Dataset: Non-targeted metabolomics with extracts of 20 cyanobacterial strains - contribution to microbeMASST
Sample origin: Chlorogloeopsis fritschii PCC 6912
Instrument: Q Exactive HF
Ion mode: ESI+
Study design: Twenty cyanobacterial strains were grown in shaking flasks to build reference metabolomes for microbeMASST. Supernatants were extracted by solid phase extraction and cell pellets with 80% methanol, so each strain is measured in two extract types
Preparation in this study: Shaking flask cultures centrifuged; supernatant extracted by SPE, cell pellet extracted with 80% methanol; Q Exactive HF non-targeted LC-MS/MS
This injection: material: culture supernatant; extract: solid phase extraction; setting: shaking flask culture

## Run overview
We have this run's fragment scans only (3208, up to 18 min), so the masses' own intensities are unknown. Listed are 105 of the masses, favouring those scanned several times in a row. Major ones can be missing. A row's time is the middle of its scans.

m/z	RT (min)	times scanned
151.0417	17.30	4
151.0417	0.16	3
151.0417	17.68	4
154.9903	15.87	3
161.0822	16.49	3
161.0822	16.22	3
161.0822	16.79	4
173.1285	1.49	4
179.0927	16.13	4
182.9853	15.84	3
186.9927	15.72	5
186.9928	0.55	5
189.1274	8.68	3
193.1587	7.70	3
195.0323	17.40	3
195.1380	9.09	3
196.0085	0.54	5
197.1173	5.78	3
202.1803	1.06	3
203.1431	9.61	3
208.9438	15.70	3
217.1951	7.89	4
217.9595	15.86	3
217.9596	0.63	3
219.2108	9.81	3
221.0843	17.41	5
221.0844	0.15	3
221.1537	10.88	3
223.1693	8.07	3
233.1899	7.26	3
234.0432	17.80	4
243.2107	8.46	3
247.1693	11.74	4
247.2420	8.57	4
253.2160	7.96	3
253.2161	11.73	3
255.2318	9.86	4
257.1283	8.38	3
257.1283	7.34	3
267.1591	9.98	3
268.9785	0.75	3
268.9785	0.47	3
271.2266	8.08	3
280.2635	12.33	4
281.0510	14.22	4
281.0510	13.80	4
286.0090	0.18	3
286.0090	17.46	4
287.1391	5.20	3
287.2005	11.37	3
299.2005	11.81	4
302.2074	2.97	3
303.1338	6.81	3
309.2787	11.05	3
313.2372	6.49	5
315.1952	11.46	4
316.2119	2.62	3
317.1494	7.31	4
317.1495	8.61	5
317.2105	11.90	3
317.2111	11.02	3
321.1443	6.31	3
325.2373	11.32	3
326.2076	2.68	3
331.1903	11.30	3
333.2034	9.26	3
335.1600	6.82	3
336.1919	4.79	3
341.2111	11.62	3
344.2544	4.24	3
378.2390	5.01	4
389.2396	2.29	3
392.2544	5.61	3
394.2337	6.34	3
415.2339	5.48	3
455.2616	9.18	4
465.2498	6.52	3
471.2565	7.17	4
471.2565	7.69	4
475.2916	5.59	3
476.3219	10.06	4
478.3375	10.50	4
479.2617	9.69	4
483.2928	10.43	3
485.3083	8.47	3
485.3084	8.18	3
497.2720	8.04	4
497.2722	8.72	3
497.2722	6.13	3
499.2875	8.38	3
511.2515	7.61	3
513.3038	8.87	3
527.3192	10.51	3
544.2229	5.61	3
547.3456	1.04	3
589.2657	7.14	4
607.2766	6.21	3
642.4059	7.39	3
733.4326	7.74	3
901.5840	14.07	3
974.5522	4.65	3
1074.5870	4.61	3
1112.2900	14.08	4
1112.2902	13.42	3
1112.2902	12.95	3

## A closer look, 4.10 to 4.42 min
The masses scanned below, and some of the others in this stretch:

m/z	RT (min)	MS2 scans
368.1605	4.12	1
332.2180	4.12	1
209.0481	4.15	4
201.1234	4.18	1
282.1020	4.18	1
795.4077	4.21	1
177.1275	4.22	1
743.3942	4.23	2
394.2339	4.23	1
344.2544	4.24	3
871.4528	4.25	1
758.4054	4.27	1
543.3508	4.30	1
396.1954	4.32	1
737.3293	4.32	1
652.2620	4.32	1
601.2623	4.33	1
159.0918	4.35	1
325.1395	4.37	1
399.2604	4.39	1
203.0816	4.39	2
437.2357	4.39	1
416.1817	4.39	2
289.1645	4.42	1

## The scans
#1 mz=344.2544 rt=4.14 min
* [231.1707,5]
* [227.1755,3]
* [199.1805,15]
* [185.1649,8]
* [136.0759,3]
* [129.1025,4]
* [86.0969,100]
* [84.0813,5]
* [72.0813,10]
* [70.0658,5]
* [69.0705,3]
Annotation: C17H34N3O4+; most likely C17H33N3O4 as [M+H]+. No structure assigned.
Possible structures for C17H33N3O4 [M+H]+ (probability): Ile-Ile-Val, CCC(C)C(N)C(=O)NC(C(=O)NC(C(=O)O)C(C)C)C(C)CC: 18% | Leu-Ile-Val, CCC(C)C(NC(=O)C(N)CC(C)C)C(=O)NC(C(=O)O)C(C)C: 7% | Ile-Leu-Val, CCC(C)C(N)C(=O)NC(CC(C)C)C(=O)NC(C(=O)O)C(C)C: 7% | Leu-Leu-Val, CC(C)CC(N)C(=O)NC(CC(C)C)C(=O)NC(C(=O)O)C(C)C: 5% | something else: 63%
Peaks: 70.0658 C4H8N+ | 72.0813 C4H10N+ | 84.0813 C5H10N+ | 86.0969 C5H12N+ | 129.1025 C6H13N2O+ | 185.1649 C10H21N2O+ (C7H13NO3 lost) | 199.1805 C11H23N2O+ (C6H11NO3 lost) | 231.1707 C11H23N2O3+ (C6H11NO lost)

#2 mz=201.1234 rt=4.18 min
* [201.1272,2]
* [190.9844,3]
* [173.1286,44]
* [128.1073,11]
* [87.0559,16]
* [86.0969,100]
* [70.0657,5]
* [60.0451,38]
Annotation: C9H17N2O3+; most likely C9H16N2O3 as [M+H]+. No structure assigned.
Possible structures for C9H16N2O3 [M+H]+ (probability): Cyclo-(Ile-Ser), CCC(C)C1NC(=O)C(CO)NC1=O: 29% | CC(C)CC1N=C(O)C(CO)N=C1O: 19% | something else: 52%
Peaks: 60.0451 C2H6NO+ (C7H11NO2 lost) | 70.0657 C4H8N+ (C5H9NO3 lost) | 86.0969 C5H12N+ (C4H5NO3 lost) | 87.0559 C3H7N2O+ (C6H10O2 lost) | 128.1073 C7H14NO+ (C2H3NO2 lost) | 173.1286 C8H17N2O2+ (CO lost)

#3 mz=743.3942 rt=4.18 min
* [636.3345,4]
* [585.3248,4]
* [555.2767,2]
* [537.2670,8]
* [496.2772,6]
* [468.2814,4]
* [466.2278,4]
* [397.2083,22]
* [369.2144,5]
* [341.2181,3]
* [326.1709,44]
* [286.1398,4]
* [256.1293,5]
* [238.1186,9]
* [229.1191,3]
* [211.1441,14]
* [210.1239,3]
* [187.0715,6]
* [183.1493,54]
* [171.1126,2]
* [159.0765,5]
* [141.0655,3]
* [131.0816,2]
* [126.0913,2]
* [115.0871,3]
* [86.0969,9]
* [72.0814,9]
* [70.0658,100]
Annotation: Ion formula probably C32H55N8O12+. The call may need more than this one scan.
Peaks: 70.0658 C4H8N+ | 72.0814 C4H10N+ | 86.0969 C5H12N+ | 159.0765 C6H11N2O3+ | 183.1493 C10H19N2O+ | 187.0715 C7H11N2O4+ | 211.1441 C11H19N2O2+ | 238.1186 C11H16N3O3+ | 256.1293 C11H18N3O4+ | 326.1709 C13H22N6O4+• | 369.2144 C17H29N4O5+ | 585.3248 C26H45N6O9+ (C6H10N2O3 lost)

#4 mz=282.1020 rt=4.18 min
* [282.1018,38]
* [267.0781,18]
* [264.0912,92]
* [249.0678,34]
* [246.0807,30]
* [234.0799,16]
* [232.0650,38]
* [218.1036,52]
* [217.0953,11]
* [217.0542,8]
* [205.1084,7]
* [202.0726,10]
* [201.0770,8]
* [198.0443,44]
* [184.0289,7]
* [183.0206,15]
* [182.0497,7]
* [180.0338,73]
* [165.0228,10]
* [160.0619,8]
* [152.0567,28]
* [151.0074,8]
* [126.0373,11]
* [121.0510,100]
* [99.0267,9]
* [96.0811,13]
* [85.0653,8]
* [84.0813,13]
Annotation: C11H16N5O2S+; most likely C11H15N5O2S as [M+H]+. No structure assigned.
Possible structures for C11H15N5O2S [M+H]+ (probability): CC(=CCNc1nc(S(C)=O)nc2nc[nH]c12)CO (in silico): 16% | something else: 84%
Peaks: 84.0813 C5H10N+ (C6H6N4O2S lost) | 85.0653 C5H9O+ (C6H7N5OS lost) | 96.0811 C6H10N+ (C5H6N4O2S lost) | 99.0267 C5H7S+ (C6H9N5O2 lost) | 121.0510 C5H5N4+ (C6H11NO2S lost) | 126.0373 C6H8NS+ (C5H8N4O2 lost) | 151.0074 C5H3N4S+ (C6H13NO2 lost) | 152.0567 C5H6N5O+ (C6H10OS lost) | 160.0619 C7H6N5+ (C4H10O2S lost) | 165.0228 C6H5N4S+ (C5H11NO2 lost) | 180.0338 C6H6N5S+ (C5H10O2 lost) | 182.0497 C6H8N5S+ (C5H8O2 lost) | 183.0206 C5H5N5OS+• | 184.0289 C5H6N5OS+ (C6H10O lost) | 198.0443 C6H8N5OS+ (C5H8O lost) | 201.0770 C10H9N4O+ | 202.0726 C9H8N5O+ | 205.1084 C10H13N4O+ (CH3NOS lost) | 217.0542 C10H9N4S+ | 218.1036 C10H12N5O+ (CH4OS lost) | 232.0650 C10H10N5S+ | 246.0807 C11H12N5S+ (2 H2O lost) | 249.0678 C10H11N5OS+• | 264.0912 C11H14N5OS+ (H2O lost) | 282.1018 C11H16N5O2S+ (precursor)

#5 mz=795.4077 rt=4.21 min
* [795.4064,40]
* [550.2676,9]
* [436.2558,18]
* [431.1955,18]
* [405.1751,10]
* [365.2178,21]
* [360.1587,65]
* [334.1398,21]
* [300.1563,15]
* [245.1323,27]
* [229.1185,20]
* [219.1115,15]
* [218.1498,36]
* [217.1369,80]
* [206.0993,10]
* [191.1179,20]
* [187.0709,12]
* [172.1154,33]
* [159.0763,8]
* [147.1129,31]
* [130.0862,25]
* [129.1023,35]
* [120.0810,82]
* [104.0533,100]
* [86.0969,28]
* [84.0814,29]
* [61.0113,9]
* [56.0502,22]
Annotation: Fragments with one fitting formula: 147.1129 C6H15N2O2+, 130.0862 C6H12NO2+, 129.1023 C6H13N2O+, 120.0810 C8H10N+, 86.0969 C5H12N+, 84.0814 C5H10N+. Commonly read as 120.0810 (phenylalanine immonium), 86.0969 (leucine or isoleucine immonium), 84.0814 (lysine or pipecolate immonium), though other structures fit. Formula: undetermined. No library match.

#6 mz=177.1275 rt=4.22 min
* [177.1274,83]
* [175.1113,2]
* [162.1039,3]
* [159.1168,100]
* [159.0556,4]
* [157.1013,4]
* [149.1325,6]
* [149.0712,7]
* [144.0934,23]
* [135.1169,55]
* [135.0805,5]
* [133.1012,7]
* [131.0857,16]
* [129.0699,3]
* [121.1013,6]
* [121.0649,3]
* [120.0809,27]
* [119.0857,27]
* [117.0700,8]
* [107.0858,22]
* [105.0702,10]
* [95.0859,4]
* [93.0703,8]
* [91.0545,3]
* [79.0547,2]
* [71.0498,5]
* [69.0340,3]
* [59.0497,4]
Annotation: Formula only (level 4): ion C12H17O+; adduct uncertain.
Peaks: 59.0497 C3H7O+ (C9H10 lost) | 71.0498 C4H7O+ (C8H10 lost) | 93.0703 C7H9+ (C5H8O lost) | 105.0702 C8H9+ (C4H8O lost) | 107.0858 C8H11+ (C4H6O lost) | 117.0700 C9H9+ (C3H8O lost) | 119.0857 C9H11+ (C3H6O lost) | 121.1013 C9H13+ (C3H4O lost) | 131.0857 C10H11+ (C2H6O lost) | 133.1012 C10H13+ (C2H4O lost) | 135.0805 C9H11O+ (C3H6 lost) | 135.1169 C10H15+ (C2H2O lost) | 144.0934 C11H12+• | 149.1325 C11H17+ (CO lost) | 159.1168 C12H15+ (H2O lost) | 177.1274 C12H17O+ (precursor)

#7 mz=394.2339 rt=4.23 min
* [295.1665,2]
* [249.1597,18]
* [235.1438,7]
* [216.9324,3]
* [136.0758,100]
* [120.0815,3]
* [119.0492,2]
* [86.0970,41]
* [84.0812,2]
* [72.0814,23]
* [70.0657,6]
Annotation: Tentatively Tyr-Val-Leu, CC(C)CC(NC(=O)C(NC(=O)C(N)Cc1ccc(O)cc1)C(C)C)C(=O)O or a related isomer (C20H31N3O5, [M+H]+).
Possible structures for C20H31N3O5 [M+H]+ (probability): Tyr-Val-Leu, CC(C)CC(NC(=O)C(NC(=O)C(N)Cc1ccc(O)cc1)C(C)C)C(=O)O: 25% | Tyr-Val-Ile, CCC(C)C(NC(=O)C(NC(=O)C(N)Cc1ccc(O)cc1)C(C)C)C(=O)O: 7% | something else: 68%
Peaks: 70.0657 C4H8N+ | 72.0814 C4H10N+ | 86.0970 C5H12N+ | 136.0758 C8H10NO+ | 235.1438 C13H19N2O2+ (C7H13NO3 lost) | 249.1597 C14H21N2O2+ (C6H11NO3 lost)

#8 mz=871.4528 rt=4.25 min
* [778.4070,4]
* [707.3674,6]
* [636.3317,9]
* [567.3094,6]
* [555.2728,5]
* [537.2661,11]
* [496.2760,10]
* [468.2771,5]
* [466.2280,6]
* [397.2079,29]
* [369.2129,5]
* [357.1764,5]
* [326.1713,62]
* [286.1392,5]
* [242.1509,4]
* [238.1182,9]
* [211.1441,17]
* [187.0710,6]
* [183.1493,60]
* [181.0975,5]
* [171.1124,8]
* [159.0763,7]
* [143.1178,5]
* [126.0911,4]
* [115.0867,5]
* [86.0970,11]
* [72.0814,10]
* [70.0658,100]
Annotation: Fragments with one fitting formula: 115.0867 C5H11N2O+, 86.0970 C5H12N+, 72.0814 C4H10N+, 70.0658 C4H8N+. Commonly read as 70.0658 (proline immonium), though other structures fit. Formula: undetermined. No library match.

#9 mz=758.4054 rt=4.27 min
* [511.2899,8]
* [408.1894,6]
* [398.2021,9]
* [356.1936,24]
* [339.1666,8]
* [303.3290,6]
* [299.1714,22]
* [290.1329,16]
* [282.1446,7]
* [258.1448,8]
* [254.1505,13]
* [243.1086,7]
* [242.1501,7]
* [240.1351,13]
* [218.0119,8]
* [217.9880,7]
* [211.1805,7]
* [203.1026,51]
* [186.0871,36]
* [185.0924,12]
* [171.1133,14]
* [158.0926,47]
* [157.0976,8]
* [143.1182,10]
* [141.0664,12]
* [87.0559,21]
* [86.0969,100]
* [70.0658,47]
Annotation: Fragments with one fitting formula: 171.1133 C8H15N2O2+, 158.0926 C6H12N3O2+, 157.0976 C7H13N2O2+, 143.1182 C7H15N2O+, 141.0664 C6H9N2O2+, 87.0559 C3H7N2O+, 86.0969 C5H12N+, 70.0658 C4H8N+. Commonly read as 86.0969 (leucine or isoleucine immonium), 70.0658 (proline immonium), though other structures fit. Formula: undetermined. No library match.

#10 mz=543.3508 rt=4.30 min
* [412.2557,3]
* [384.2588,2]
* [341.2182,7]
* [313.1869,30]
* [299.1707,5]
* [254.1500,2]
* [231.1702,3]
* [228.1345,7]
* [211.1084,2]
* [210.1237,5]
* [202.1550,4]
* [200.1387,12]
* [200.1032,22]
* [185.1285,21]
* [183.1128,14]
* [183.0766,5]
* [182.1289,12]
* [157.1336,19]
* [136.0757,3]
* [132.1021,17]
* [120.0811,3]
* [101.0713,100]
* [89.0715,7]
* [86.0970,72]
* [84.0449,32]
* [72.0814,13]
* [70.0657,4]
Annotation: C25H47N6O7+; most likely C25H46N6O7 as [M+H]+. No structure assigned.
Peaks: 72.0814 C4H10N+ | 84.0449 C4H6NO+ | 86.0970 C5H12N+ | 89.0715 C3H9N2O+ | 101.0713 C4H9N2O+ | 132.1021 C6H14NO2+ | 157.1336 C8H17N2O+ | 182.1289 C9H16N3O+ | 183.0766 C8H11N2O3+ | 183.1128 C9H15N2O2+ | 185.1285 C9H17N2O2+ | 200.1032 C8H14N3O3+ | 210.1237 C10H16N3O2+ | 228.1345 C10H18N3O3+ | 313.1869 C14H25N4O4+

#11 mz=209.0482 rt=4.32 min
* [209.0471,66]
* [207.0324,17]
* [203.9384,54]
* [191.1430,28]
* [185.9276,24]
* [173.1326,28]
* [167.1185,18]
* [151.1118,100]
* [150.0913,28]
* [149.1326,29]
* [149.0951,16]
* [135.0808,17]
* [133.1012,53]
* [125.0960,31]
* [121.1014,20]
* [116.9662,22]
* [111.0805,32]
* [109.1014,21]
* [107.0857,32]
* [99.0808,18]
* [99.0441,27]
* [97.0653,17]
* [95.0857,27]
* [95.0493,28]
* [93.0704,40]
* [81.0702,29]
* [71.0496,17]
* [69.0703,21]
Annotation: Likely inorganic or metal-containing ion. This scan alone may not settle the call.

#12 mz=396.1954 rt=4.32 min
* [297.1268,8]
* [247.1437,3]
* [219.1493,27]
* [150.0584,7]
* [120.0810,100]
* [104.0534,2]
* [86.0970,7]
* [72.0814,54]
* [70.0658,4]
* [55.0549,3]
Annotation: C19H30N3O4S+; most likely C19H29N3O4S as [M+H]+. No structure assigned.
Peaks: 70.0658 C4H8N+ | 72.0814 C4H10N+ | 86.0970 C5H12N+ | 120.0810 C8H10N+ | 150.0584 C5H12NO2S+ | 219.1493 C13H19N2O+ (C6H11NO3S lost) | 297.1268 C14H21N2O3S+ (C5H9NO lost)

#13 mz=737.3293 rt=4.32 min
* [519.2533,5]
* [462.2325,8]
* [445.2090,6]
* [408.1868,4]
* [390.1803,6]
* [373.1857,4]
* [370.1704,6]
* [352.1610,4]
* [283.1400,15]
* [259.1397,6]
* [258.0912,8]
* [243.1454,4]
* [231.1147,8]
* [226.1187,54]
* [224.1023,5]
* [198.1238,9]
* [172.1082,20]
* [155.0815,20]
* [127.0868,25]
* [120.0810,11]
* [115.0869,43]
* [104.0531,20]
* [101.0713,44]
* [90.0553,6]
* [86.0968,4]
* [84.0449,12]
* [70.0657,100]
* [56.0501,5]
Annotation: Fragments with one fitting formula: 172.1082 C7H14N3O2+, 155.0815 C7H11N2O2+, 127.0868 C6H11N2O+, 120.0810 C8H10N+, 115.0869 C5H11N2O+, 101.0713 C4H9N2O+, 90.0553 C3H8NO2+, 84.0449 C4H6NO+, 70.0657 C4H8N+, 56.0501 C3H6N+. Commonly read as 70.0657 (proline immonium), though other structures fit. Formula: undetermined. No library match.

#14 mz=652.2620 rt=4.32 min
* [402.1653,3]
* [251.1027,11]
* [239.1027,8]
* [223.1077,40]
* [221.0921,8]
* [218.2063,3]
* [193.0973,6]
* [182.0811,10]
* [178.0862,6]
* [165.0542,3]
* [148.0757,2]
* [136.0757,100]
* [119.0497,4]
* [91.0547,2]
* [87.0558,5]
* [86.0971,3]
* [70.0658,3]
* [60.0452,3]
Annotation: Ion formula probably C32H38N5O10+.
Possible structures for C32H37N5O10 [M+H]+ (probability): NC(Cc1ccc(O)cc1)C(=O)NC(Cc1ccc(O)cc1)C(=O)NC(CO)C(=O)NC(Cc1ccc(O)cc1)C(=O)NCC(=O)O (in silico): 11% | NC(CO)C(=O)NC(Cc1ccc(O)cc1)C(=O)NC(Cc1ccc(O)cc1)C(=O)NC(Cc1ccc(O)cc1)C(=O)NCC(=O)O (in silico): 5% | something else: 84%
Peaks: 87.0558 C3H7N2O+ | 136.0757 C8H10NO+ | 178.0862 C10H12NO2+ | 182.0811 C9H12NO3+ | 193.0973 C10H13N2O2+ | 221.0921 C11H13N2O3+ | 223.1077 C11H15N2O3+ | 239.1027 C11H15N2O4+ | 251.1027 C12H15N2O4+

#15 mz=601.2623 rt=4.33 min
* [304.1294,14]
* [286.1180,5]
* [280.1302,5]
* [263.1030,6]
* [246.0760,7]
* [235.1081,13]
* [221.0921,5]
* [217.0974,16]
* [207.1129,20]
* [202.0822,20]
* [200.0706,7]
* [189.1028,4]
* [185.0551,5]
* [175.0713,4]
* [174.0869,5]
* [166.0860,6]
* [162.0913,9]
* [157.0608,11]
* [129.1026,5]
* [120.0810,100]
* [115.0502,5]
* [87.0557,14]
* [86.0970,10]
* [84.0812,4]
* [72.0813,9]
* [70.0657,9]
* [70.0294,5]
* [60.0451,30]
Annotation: Fragments with one fitting formula: 157.0608 C6H9N2O3+, 120.0810 C8H10N+, 87.0557 C3H7N2O+, 86.0970 C5H12N+, 72.0813 C4H10N+, 70.0657 C4H8N+, 70.0294 C3H4NO+. Commonly read as 120.0810 (phenylalanine immonium), though other structures fit. Formula: undetermined. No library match.

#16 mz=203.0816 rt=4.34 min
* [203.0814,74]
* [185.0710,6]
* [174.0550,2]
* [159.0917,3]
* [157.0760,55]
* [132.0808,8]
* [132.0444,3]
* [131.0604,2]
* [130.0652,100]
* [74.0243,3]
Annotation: Ion formula C11H11N2O2+; adduct and structure open.
Possible structures for C11H10N2O2 [M+H]+ (probability): Imino-tryptophan, N=C(Cc1c[nH]c2ccccc12)C(=O)O: 11% | something else: 89%
Peaks: 130.0652 C9H8N+ (C2H3NO2 lost) | 132.0808 C9H10N+ (C2HNO2 lost) | 157.0760 C10H9N2+ (CH2O2 lost) | 185.0710 C11H9N2O+ (H2O lost) | 203.0814 C11H11N2O2+ (precursor)

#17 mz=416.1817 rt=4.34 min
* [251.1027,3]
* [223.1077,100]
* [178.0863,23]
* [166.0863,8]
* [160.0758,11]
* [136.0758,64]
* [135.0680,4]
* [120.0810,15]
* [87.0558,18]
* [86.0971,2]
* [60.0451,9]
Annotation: Likely Ser-Tyr-Phe, NC(CO)C(=O)NC(Cc1ccc(O)cc1)C(=O)NC(Cc1ccccc1)C(=O)O or a close isomer (C21H25N3O6, [M+H]+).
Peaks: 60.0451 C2H6NO+ | 87.0558 C3H7N2O+ | 120.0810 C8H10N+ | 136.0758 C8H10NO+ | 160.0758 C10H10NO+ | 166.0863 C9H12NO2+ | 178.0863 C10H12NO2+ | 223.1077 C11H15N2O3+ (C10H11NO3 lost)

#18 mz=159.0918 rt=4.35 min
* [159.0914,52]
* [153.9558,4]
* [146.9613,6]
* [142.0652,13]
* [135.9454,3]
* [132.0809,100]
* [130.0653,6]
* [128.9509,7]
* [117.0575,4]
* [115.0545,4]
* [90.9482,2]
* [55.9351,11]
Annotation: Ion formula C10H11N2+; adduct and structure open.
Peaks: 130.0653 C9H8N+ (CH3N lost) | 132.0809 C9H10N+ (HCN lost) | 142.0652 C10H8N+ (NH3 lost) | 159.0914 C10H11N2+ (precursor)

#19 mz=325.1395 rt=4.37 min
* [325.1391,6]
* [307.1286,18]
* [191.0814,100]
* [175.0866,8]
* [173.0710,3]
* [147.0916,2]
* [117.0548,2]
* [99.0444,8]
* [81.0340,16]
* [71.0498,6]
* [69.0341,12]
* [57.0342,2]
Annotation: Likely Quinoxalinedione + 2Methyl +, Cc1cc2[nH]c(=O)c(=O)n(CC(O)C(O)C(O)CO)c2cc1C (C15H20N2O6, [M+H]+).
Possible structures for C15H20N2O6 [M+H]+ (probability): Quinoxalinedione + 2Methyl +, Cc1cc2[nH]c(=O)c(=O)n(CC(O)C(O)C(O)CO)c2cc1C: 72% | something else: 28%
Peaks: 69.0341 C4H5O+ | 71.0498 C4H7O+ | 81.0340 C5H5O+ | 99.0444 C5H7O2+ | 175.0866 C10H11N2O+ (C5H10O5 lost) | 191.0814 C10H11N2O2+ (C5H10O4 lost) | 325.1391 C15H21N2O6+ (precursor)

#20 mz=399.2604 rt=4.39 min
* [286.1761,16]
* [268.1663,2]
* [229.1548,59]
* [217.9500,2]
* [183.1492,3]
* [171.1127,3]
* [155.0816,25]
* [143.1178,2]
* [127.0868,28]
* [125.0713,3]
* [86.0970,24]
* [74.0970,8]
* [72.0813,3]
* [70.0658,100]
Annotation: Level 3: related to the [M+H]+ ion of diprotin A, CCC(C)C(N)C(=O)N1CCCC1C(=O)NC(C(=O)O)C(C)CC, with +C2H3NO (+57.0215 Da). 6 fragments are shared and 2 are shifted. That gives C19H34N4O5 ([M+H]+). The formula is firmer than the structure.
Peaks: 70.0658 C4H8N+ | 86.0970 C5H12N+ | 127.0868 C6H11N2O+ | 143.1178 C7H15N2O+ | 155.0816 C7H11N2O2+ | 183.1492 C10H19N2O+ | 229.1548 C11H21N2O3+ (C8H14N2O2 lost) | 268.1663 C13H22N3O3+ (C6H13NO2 lost) | 286.1761 C13H24N3O4+ (C6H11NO lost)

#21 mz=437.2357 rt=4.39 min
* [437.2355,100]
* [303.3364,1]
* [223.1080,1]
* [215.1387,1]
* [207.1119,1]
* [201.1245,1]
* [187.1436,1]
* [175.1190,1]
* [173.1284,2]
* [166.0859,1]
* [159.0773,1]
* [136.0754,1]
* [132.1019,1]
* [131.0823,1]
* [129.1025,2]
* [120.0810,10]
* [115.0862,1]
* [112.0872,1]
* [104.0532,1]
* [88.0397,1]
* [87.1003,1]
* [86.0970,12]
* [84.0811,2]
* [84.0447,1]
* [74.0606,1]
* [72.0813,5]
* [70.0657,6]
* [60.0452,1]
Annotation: Fragments with one fitting formula: 173.1284 C8H17N2O2+, 159.0773 C6H11N2O3+, 132.1019 C6H14NO2+, 131.0823 C5H11N2O2+, 129.1025 C6H13N2O+, 120.0810 C8H10N+, 112.0872 C5H10N3+, 88.0397 C3H6NO2+, 86.0970 C5H12N+, 84.0811 C5H10N+, 84.0447 C4H6NO+, 74.0606 C3H8NO+, 72.0813 C4H10N+, 70.0657 C4H8N+. Commonly read as 120.0810 (phenylalanine immonium), 86.0970 (leucine or isoleucine immonium), 84.0811 (lysine or pipecolate immonium), though other structures fit. Candidate ion formulas, none certain: C16H33N6O8+, score 0.09. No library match.

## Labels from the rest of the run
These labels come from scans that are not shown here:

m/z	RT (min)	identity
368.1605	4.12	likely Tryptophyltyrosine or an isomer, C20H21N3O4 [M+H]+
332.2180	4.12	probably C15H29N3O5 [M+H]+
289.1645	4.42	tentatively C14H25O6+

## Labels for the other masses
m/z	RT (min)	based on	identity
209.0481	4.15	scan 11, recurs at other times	probably an inorganic or metal-containing ion (perhaps background, or a peak's tail)
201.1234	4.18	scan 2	probably C9H16N2O3 [M+H]+
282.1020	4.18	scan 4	probably C11H15N5O2S [M+H]+
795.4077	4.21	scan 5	unassigned
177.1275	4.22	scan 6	C12H17O+
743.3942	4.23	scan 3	tentatively C32H55N8O12+
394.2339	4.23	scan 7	tentatively Tyr-Val-Leu or an isomer, C20H31N3O5 [M+H]+
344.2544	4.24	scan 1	probably C17H33N3O4 [M+H]+
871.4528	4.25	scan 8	unassigned
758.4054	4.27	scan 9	unassigned
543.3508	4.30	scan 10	probably C25H46N6O7 [M+H]+
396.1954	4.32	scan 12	probably C19H29N3O4S [M+H]+
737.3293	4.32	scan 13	unassigned
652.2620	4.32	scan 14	tentatively C32H38N5O10+
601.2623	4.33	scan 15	unassigned
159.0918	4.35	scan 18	C10H11N2+
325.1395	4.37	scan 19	likely Quinoxalinedione + 2Methyl +, C15H20N2O6 [M+H]+
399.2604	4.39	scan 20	probably C19H34N4O5 [M+H]+
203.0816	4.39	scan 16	C11H11N2O2+
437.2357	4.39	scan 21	unassigned
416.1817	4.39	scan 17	likely Ser-Tyr-Phe or an isomer, C21H25N3O6 [M+H]+